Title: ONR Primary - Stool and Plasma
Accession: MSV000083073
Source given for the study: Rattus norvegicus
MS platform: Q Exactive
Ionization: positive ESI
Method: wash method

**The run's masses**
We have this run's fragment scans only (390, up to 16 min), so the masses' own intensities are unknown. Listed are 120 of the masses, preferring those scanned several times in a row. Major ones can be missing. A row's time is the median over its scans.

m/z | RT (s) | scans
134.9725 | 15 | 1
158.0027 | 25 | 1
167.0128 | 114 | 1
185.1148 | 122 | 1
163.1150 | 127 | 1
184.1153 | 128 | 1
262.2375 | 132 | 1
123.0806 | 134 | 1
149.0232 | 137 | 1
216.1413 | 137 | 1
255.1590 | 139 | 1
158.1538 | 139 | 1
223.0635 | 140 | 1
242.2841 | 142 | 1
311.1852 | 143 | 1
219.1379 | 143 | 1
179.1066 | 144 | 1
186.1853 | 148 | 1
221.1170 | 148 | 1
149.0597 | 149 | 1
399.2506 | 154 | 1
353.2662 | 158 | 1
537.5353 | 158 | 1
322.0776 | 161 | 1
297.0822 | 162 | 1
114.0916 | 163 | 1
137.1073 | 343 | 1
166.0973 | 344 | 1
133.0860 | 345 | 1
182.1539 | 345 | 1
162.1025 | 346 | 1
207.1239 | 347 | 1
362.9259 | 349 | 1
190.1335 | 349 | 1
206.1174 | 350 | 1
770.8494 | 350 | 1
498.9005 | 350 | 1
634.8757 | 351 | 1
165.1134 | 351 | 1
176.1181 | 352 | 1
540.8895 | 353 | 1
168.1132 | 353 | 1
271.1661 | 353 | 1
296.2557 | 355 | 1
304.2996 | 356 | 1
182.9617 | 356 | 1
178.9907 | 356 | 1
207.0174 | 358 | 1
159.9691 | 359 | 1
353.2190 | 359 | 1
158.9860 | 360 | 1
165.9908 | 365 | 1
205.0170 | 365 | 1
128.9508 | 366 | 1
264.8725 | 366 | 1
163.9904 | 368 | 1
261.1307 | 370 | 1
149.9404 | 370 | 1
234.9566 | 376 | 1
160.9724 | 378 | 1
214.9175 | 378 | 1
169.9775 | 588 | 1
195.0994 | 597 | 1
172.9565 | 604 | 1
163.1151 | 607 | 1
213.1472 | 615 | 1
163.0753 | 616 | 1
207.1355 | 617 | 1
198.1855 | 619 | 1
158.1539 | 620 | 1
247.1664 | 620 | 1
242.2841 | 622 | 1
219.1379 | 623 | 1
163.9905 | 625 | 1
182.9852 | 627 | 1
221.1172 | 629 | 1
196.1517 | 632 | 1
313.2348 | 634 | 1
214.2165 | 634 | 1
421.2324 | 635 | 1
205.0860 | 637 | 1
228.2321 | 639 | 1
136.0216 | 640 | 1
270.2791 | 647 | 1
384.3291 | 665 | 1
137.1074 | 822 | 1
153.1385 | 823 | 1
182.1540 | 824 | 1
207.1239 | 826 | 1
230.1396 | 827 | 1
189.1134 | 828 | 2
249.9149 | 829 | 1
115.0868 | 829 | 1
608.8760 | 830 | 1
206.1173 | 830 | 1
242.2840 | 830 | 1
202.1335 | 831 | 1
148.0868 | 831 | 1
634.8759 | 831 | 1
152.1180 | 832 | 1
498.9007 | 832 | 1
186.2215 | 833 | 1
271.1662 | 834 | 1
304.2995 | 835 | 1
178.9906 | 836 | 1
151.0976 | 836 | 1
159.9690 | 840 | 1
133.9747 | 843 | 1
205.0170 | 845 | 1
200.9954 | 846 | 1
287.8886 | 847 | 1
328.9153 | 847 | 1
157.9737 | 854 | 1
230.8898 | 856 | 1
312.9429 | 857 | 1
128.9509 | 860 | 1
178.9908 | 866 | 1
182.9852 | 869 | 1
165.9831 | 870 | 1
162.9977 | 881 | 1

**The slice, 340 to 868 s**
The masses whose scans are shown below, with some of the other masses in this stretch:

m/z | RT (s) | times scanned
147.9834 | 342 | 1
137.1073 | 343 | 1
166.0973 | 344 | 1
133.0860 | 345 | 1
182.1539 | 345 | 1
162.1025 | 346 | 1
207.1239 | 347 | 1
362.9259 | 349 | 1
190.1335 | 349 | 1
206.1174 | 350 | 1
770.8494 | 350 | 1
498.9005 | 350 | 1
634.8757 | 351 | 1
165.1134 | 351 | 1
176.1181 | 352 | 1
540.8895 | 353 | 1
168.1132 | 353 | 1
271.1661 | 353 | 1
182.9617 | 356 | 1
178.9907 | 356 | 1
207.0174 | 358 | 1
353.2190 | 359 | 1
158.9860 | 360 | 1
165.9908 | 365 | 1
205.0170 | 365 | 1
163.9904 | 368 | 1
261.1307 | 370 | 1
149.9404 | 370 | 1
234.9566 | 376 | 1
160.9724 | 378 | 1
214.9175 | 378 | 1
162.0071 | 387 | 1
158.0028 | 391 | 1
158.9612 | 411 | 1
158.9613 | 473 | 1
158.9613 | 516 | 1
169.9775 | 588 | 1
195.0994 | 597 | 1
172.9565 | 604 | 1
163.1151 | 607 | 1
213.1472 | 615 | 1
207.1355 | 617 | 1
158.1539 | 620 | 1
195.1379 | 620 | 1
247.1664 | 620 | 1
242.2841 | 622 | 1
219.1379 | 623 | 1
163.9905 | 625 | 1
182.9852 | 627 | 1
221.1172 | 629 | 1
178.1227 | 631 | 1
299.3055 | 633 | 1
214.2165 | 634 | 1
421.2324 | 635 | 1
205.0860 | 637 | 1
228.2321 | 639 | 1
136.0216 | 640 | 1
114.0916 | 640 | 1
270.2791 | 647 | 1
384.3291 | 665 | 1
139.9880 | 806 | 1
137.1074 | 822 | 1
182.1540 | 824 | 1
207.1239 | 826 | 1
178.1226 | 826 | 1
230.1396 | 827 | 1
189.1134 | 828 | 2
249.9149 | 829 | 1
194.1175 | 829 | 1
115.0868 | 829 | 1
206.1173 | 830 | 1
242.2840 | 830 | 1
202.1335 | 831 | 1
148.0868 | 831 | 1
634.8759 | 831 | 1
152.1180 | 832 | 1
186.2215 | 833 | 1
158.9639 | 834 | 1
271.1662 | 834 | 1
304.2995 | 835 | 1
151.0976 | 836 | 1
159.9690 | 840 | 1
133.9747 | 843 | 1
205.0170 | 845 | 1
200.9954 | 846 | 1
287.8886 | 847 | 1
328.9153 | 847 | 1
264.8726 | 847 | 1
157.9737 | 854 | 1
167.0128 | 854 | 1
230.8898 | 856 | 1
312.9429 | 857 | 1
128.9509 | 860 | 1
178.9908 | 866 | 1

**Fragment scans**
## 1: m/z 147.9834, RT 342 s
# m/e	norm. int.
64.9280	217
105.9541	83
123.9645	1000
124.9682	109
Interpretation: Likely inorganic or metal-containing ion.

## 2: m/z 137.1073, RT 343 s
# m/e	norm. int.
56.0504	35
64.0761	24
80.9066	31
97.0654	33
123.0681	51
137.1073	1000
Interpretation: Likely formula C8H12N2 ([M+H]+, ion C8H13N2+).

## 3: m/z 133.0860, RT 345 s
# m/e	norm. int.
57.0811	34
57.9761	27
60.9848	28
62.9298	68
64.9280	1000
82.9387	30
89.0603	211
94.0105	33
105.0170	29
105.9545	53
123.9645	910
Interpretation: Likely formula C6H12O3 ([M+H]+, ion C6H13O3+). Some main peaks are unassigned, so the spectrum may be mixed.

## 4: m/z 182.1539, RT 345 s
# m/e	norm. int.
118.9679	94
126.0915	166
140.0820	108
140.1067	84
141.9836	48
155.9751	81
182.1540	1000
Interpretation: Likely formula C11H19NO ([M+H]+, ion C11H20NO+).

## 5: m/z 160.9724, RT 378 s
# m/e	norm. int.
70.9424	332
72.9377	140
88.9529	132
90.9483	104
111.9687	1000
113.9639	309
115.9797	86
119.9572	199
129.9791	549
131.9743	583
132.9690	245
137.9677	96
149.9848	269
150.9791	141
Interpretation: Likely inorganic or metal-containing ion.

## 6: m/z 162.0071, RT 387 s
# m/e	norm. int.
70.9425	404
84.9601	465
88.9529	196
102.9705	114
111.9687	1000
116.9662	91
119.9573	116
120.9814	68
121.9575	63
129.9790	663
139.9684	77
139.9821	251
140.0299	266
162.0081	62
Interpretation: Likely inorganic or metal-containing ion.

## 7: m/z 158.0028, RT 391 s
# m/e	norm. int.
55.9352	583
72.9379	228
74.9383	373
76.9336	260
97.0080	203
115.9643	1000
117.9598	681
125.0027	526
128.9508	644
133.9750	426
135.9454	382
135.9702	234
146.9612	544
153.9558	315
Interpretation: Likely inorganic or metal-containing ion.

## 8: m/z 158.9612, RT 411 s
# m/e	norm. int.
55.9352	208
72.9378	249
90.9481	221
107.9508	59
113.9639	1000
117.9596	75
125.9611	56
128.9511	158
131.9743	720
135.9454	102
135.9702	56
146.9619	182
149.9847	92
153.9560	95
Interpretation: Likely inorganic or metal-containing ion.

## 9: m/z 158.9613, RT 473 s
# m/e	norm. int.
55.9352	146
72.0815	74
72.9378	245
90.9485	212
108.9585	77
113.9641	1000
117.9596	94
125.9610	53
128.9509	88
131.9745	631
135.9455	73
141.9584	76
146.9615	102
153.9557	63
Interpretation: Likely salt cluster ion.

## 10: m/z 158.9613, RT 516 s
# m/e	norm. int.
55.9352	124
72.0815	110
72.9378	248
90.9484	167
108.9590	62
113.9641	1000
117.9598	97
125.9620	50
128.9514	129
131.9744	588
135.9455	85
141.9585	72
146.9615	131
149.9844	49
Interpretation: Likely salt cluster ion.

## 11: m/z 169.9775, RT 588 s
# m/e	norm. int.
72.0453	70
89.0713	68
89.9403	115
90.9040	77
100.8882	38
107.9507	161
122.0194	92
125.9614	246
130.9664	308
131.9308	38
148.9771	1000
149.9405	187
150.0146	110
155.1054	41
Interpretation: Likely inorganic or metal-containing ion.

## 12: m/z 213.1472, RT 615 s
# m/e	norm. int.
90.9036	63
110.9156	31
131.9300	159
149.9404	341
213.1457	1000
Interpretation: Likely inorganic or metal-containing ion.

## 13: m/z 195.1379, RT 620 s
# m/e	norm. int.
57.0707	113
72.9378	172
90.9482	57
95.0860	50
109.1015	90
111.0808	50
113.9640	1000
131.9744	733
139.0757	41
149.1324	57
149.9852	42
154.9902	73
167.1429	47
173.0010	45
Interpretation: Likely formula C12H18O2 ([M+H]+, ion C12H19O2+). Some main peaks are unassigned, so the spectrum may be mixed.

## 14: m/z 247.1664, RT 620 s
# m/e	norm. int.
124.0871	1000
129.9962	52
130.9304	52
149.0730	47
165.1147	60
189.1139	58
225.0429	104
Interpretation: Best ion formula, uncertain: C12H19N6+.
Peak formulas, by exact mass: 124.0871 C6H10N3+; 165.1147 C8H13N4+; 189.1139 C10H13N4+

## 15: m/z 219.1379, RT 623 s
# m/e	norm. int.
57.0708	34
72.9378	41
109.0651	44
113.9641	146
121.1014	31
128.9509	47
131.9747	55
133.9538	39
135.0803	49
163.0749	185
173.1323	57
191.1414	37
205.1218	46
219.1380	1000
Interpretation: Best ion formula, uncertain: C14H19O2+.
Peak formulas, by exact mass: 57.0708 C4H9+; 109.0651 C7H9O+; 121.1014 C9H13+; 135.0803 C9H11O+; 163.0749 C10H11O2+; 173.1323 C13H17+; 205.1218 C13H17O2+; 219.1380 C14H19O2+ (precursor)
Possible structures (probability): 2,3,7,7-tetramethyl-6,8-dihydro-5H-naphthalene-1,4-dione, CC1=C(C)C(=O)C2=C(CCC(C)(C)C2)C1=O as [M+H]+ 3%; 2,2,7,8-tetramethyl-5-methylidene-3,4-dihydrochromen-6-one, C=C1C(=O)C(C)=C(C)C2=C1CCC(C)(C)O2 as [M+H]+ 3%; 7-tert-butyl-2,3,4,5-tetrahydronaphthalene-1,6-dione, CC(C)(C)C1=CC2=C(CCCC2=O)CC1=O as [M+H]+ 3%; Cc1c(C)c2c(c(CO)c1O)CCC(C)(C)O2 as [M+H-H2O]+ 3%; other 88%

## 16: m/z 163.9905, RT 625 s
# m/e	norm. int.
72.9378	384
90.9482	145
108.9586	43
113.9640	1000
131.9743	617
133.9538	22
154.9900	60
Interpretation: Likely inorganic or metal-containing ion.

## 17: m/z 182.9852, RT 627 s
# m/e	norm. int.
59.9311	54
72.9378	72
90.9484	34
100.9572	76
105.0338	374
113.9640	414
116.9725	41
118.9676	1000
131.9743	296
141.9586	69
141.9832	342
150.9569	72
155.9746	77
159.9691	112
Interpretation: Likely inorganic or metal-containing ion.

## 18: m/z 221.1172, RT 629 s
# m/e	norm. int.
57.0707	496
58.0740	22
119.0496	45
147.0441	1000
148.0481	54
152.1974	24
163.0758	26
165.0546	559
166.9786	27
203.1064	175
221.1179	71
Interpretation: [M+H]+ of C13H16O3; a weak lead is 3-(3-tert-butyl-4-hydroxyphenyl)prop-2-enoic acid, CC(C)(C)c1cc(C=CC(=O)O)ccc1O or something close to it. Class: Cinnamic acids and derivatives.
Peak formulas, by exact mass: 57.0707 C4H9+; 119.0496 C8H7O+; 147.0441 C9H7O2+; 165.0546 C9H9O3+; 203.1064 C13H15O2+; 221.1179 C13H17O3+ (precursor)
Possible structures for C13H16O3 [M+H]+ (probability): 3-(3-tert-butyl-4-hydroxyphenyl)prop-2-enoic acid, CC(C)(C)c1cc(C=CC(=O)O)ccc1O 29%; 3-(4-butoxyphenyl)prop-2-enoic acid, CCCCOc1ccc(C=CC(=O)O)cc1 6%; 3-(5-tert-butyl-2-hydroxyphenyl)prop-2-enoic acid, CC(C)(C)c1ccc(O)c(C=CC(=O)O)c1 5%; 3-[4-(2-methylpropoxy)phenyl]prop-2-enoic acid, CC(C)COc1ccc(C=CC(=O)O)cc1 4%; other 56%

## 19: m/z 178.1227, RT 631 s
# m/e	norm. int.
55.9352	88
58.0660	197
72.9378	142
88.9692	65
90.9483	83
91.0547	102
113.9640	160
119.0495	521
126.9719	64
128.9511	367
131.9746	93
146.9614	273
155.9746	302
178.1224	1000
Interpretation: The ion is C11H16NO+.

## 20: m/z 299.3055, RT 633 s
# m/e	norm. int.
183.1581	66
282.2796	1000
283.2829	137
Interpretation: Likely N-(4-aminobutyl)tetradecanamide, CCCCCCCCCCCCCC(=O)NCCCCN or a close isomer (C18H38N2O, [M+H]+).
Peak formulas, by exact mass: 282.2796 C18H36NO+
Possible structures for C18H38N2O [M+H]+ (probability): N-(4-aminobutyl)tetradecanamide, CCCCCCCCCCCCCC(=O)NCCCCN 9%; other 91%

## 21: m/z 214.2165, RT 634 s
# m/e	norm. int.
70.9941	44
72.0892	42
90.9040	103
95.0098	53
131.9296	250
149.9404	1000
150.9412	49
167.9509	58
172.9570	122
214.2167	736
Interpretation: Likely inorganic or metal-containing ion.

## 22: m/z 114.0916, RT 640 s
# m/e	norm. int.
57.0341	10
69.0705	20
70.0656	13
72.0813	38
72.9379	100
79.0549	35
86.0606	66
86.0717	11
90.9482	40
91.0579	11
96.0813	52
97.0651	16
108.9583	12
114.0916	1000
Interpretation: The ion is C6H12NO+.
Peak formulas, by exact mass: 57.0341 C3H5O+; 69.0705 C5H9+; 70.0656 C4H8N+; 72.0813 C4H10N+; 79.0549 C6H7+; 86.0606 C4H8NO+; 96.0813 C6H10N+; 97.0651 C6H9O+; 114.0916 C6H12NO+ (precursor)

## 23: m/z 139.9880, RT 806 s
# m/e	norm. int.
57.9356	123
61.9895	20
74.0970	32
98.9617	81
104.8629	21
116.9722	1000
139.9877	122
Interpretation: Likely inorganic or metal-containing ion. A better scan would help confirm this.

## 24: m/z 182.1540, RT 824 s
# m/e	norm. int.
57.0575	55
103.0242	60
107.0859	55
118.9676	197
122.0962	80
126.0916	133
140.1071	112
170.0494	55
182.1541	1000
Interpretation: The ion is C11H20NO+.
Peak formulas, by exact mass: 107.0859 C8H11+; 122.0962 C8H12N+; 126.0916 C7H12NO+; 140.1071 C8H14NO+; 182.1541 C11H20NO+ (precursor)
Possible structures (probability): 5,7,7-trimethyl-1-azabicyclo[3.3.1]nonan-2-one, CC1(C)CN2CC(C)(CCC2=O)C1 as [M+H]+ 5%; 1-butyl-1-azoniabicyclo[2.2.2]octan-3-one, CCCC[N+]12CCC(CC1)C(=O)C2 as [M]+ 4%; 3-tert-butyl-3-propan-2-yl-1H-pyrrol-2-one, CC(C)C1(C(C)(C)C)C=CNC1=O as [M+H]+ 3%; other 88%

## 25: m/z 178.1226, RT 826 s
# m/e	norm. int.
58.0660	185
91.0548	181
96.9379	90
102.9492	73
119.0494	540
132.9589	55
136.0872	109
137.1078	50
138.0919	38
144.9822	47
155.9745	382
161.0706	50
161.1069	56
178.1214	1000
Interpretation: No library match. No formula scored well. Precursor loses C3H9N to 119.0494.

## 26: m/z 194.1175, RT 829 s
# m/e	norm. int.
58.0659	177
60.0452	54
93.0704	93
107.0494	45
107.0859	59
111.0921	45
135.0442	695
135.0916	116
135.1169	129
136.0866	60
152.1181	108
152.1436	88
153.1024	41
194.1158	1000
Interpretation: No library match. Tentative formulas, best first: C11H16NO2+, score 0.27. Precursor loses C3H9N to 135.0442.

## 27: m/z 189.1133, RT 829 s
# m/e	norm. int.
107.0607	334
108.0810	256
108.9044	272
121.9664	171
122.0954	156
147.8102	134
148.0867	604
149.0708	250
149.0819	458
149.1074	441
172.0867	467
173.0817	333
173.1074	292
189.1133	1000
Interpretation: Best ion formula, uncertain: C10H13N4+.
Peak formulas, by exact mass: 107.0607 C6H7N2+; 108.0810 C7H10N+; 148.0867 C8H10N3+; 149.0819 C7H9N4+; 149.1074 C9H13N2+; 172.0867 C10H10N3+; 173.0817 C9H9N4+; 189.1133 C10H13N4+ (precursor)

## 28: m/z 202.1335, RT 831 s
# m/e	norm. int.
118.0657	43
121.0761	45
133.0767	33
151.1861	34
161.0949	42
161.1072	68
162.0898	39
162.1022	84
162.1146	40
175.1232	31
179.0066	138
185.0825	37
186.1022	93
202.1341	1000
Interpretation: Best ion formula, uncertain: C12H16N3+.
Peak formulas, by exact mass: 118.0657 C8H8N+; 121.0761 C7H9N2+; 133.0767 C8H9N2+; 161.0949 C9H11N3+•; 161.1072 C10H13N2+; 162.1022 C9H12N3+; 162.1146 C10H14N2+•; 175.1232 C11H15N2+; 186.1022 C11H12N3+; 202.1341 C12H16N3+ (precursor)

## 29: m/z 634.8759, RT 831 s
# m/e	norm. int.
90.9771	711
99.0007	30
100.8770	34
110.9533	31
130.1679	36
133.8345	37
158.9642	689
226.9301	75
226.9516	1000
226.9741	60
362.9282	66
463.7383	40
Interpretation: Likely salt cluster ion.

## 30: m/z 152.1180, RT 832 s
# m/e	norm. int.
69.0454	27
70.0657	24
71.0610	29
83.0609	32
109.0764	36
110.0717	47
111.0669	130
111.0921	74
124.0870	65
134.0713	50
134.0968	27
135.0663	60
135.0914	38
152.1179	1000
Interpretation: Best ion formula, uncertain: C8H14N3+.
Peak formulas, by exact mass: 69.0454 C3H5N2+; 70.0657 C4H8N+; 71.0610 C3H7N2+; 83.0609 C4H7N2+; 109.0764 C6H9N2+; 110.0717 C5H8N3+; 111.0921 C6H11N2+; 124.0870 C6H10N3+; 135.0914 C8H11N2+; 152.1179 C8H14N3+ (precursor)

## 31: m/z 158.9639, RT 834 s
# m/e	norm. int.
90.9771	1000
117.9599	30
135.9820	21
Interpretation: Likely salt cluster ion.

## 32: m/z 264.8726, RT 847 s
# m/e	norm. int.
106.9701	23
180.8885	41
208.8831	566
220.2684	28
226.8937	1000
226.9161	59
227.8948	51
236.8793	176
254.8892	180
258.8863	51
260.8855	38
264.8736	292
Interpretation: Likely inorganic or metal-containing ion.

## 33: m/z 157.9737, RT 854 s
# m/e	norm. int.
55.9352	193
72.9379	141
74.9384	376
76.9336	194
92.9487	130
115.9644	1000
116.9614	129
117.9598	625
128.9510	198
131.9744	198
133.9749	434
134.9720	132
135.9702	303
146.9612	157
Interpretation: Likely inorganic or metal-containing ion.

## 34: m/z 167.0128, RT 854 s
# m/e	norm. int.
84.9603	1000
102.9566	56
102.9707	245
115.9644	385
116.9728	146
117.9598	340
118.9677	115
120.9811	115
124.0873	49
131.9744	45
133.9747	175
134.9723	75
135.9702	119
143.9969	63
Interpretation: Likely inorganic or metal-containing ion.

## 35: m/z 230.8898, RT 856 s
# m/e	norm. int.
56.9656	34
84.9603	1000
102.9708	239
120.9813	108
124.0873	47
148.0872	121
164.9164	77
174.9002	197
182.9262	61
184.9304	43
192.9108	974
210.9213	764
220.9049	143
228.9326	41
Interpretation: Likely inorganic or metal-containing ion.

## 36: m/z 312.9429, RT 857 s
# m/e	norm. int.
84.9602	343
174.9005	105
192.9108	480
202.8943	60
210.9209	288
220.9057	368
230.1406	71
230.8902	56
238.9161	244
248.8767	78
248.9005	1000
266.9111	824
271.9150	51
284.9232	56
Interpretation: Likely inorganic or metal-containing ion.

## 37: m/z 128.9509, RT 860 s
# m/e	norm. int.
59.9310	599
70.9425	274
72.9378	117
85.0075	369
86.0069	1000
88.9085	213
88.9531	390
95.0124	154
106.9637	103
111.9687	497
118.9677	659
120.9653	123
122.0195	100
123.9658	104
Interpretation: Likely inorganic or metal-containing ion.

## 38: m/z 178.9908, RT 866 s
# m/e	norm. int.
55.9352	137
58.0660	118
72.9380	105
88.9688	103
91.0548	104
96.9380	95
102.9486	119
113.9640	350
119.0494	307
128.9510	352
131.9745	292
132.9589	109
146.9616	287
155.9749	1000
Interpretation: Likely inorganic or metal-containing ion.

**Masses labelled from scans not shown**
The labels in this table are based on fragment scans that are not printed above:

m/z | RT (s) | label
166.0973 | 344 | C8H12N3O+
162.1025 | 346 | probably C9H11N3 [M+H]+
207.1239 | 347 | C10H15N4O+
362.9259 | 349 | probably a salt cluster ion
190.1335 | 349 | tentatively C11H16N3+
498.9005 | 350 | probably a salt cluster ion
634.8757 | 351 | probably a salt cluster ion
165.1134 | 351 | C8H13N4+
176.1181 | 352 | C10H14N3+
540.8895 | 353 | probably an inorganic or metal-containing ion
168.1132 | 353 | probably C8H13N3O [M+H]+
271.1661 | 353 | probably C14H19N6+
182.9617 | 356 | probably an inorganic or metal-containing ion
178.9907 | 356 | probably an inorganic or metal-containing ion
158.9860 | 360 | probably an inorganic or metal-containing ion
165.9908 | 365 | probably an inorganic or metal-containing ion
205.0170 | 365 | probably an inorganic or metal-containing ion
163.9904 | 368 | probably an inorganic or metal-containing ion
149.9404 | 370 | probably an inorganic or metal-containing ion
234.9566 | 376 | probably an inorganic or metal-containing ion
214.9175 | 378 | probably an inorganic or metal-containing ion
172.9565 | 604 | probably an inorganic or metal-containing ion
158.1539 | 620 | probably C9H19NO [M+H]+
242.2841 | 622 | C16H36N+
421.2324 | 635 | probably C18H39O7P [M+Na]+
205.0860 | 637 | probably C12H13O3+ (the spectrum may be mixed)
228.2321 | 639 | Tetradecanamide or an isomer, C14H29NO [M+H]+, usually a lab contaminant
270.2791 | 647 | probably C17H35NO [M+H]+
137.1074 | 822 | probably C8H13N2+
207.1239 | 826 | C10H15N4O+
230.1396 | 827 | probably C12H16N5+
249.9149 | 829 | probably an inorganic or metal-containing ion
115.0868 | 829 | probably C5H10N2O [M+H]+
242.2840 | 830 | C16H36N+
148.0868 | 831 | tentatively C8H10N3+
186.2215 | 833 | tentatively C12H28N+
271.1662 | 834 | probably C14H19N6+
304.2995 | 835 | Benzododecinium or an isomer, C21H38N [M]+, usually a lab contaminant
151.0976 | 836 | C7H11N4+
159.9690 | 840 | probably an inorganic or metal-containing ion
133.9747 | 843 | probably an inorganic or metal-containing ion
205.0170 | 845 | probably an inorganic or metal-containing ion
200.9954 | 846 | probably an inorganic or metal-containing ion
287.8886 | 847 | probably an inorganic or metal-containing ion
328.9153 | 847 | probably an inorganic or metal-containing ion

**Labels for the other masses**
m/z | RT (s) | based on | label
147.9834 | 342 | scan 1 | probably an inorganic or metal-containing ion
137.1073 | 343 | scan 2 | probably C8H12N2 [M+H]+
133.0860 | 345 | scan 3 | probably C6H12O3 [M+H]+ (the spectrum may be mixed)
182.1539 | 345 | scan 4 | probably C11H19NO [M+H]+
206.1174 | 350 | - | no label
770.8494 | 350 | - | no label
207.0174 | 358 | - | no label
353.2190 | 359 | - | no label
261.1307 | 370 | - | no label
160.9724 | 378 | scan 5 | probably an inorganic or metal-containing ion
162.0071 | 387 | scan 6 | probably an inorganic or metal-containing ion
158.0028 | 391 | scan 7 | probably an inorganic or metal-containing ion
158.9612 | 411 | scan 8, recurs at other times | probably an inorganic or metal-containing ion (perhaps background, or a peak's tail)
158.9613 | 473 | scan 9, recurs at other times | probably a salt cluster ion (perhaps background, or a peak's tail)
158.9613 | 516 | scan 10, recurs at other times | probably a salt cluster ion (perhaps background, or a peak's tail)
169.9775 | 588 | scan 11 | probably an inorganic or metal-containing ion
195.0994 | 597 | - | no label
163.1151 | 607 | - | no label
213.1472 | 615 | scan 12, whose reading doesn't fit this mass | no label
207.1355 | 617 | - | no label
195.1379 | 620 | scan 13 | probably C12H18O2 [M+H]+ (the spectrum may be mixed)
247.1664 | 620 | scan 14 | tentatively C12H19N6+
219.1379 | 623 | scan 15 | tentatively C14H19O2+
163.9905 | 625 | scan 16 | probably an inorganic or metal-containing ion
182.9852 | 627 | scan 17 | probably an inorganic or metal-containing ion
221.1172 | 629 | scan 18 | tentatively 3-(3-tert-butyl-4-hydroxyphenyl)prop-2-enoic acid or an isomer, C13H16O3 [M+H]+, usually a lab contaminant
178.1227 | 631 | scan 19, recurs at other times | probably C11H16NO+ (perhaps background, or a peak's tail)
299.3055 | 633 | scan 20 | likely N-(4-aminobutyl)tetradecanamide or an isomer, C18H38N2O [M+H]+
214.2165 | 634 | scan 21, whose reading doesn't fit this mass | no label
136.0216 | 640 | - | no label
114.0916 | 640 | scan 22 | C6H12NO+
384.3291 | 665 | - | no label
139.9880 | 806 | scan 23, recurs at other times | probably an inorganic or metal-containing ion (perhaps background, or a peak's tail)
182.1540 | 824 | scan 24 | C11H20NO+
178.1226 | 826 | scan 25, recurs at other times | no label (perhaps background, or a peak's tail)
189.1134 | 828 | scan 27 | tentatively C10H13N4+
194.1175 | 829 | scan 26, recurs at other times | no label (perhaps background, or a peak's tail)
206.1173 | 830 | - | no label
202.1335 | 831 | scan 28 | tentatively C12H16N3+
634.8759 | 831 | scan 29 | probably a salt cluster ion
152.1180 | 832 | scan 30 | tentatively C8H14N3+
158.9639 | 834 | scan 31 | probably a salt cluster ion
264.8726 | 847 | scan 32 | probably an inorganic or metal-containing ion
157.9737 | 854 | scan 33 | probably an inorganic or metal-containing ion
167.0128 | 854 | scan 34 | probably an inorganic or metal-containing ion
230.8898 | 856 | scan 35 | probably an inorganic or metal-containing ion
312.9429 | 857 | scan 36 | probably an inorganic or metal-containing ion
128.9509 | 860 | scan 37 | probably an inorganic or metal-containing ion
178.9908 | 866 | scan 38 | probably an inorganic or metal-containing ion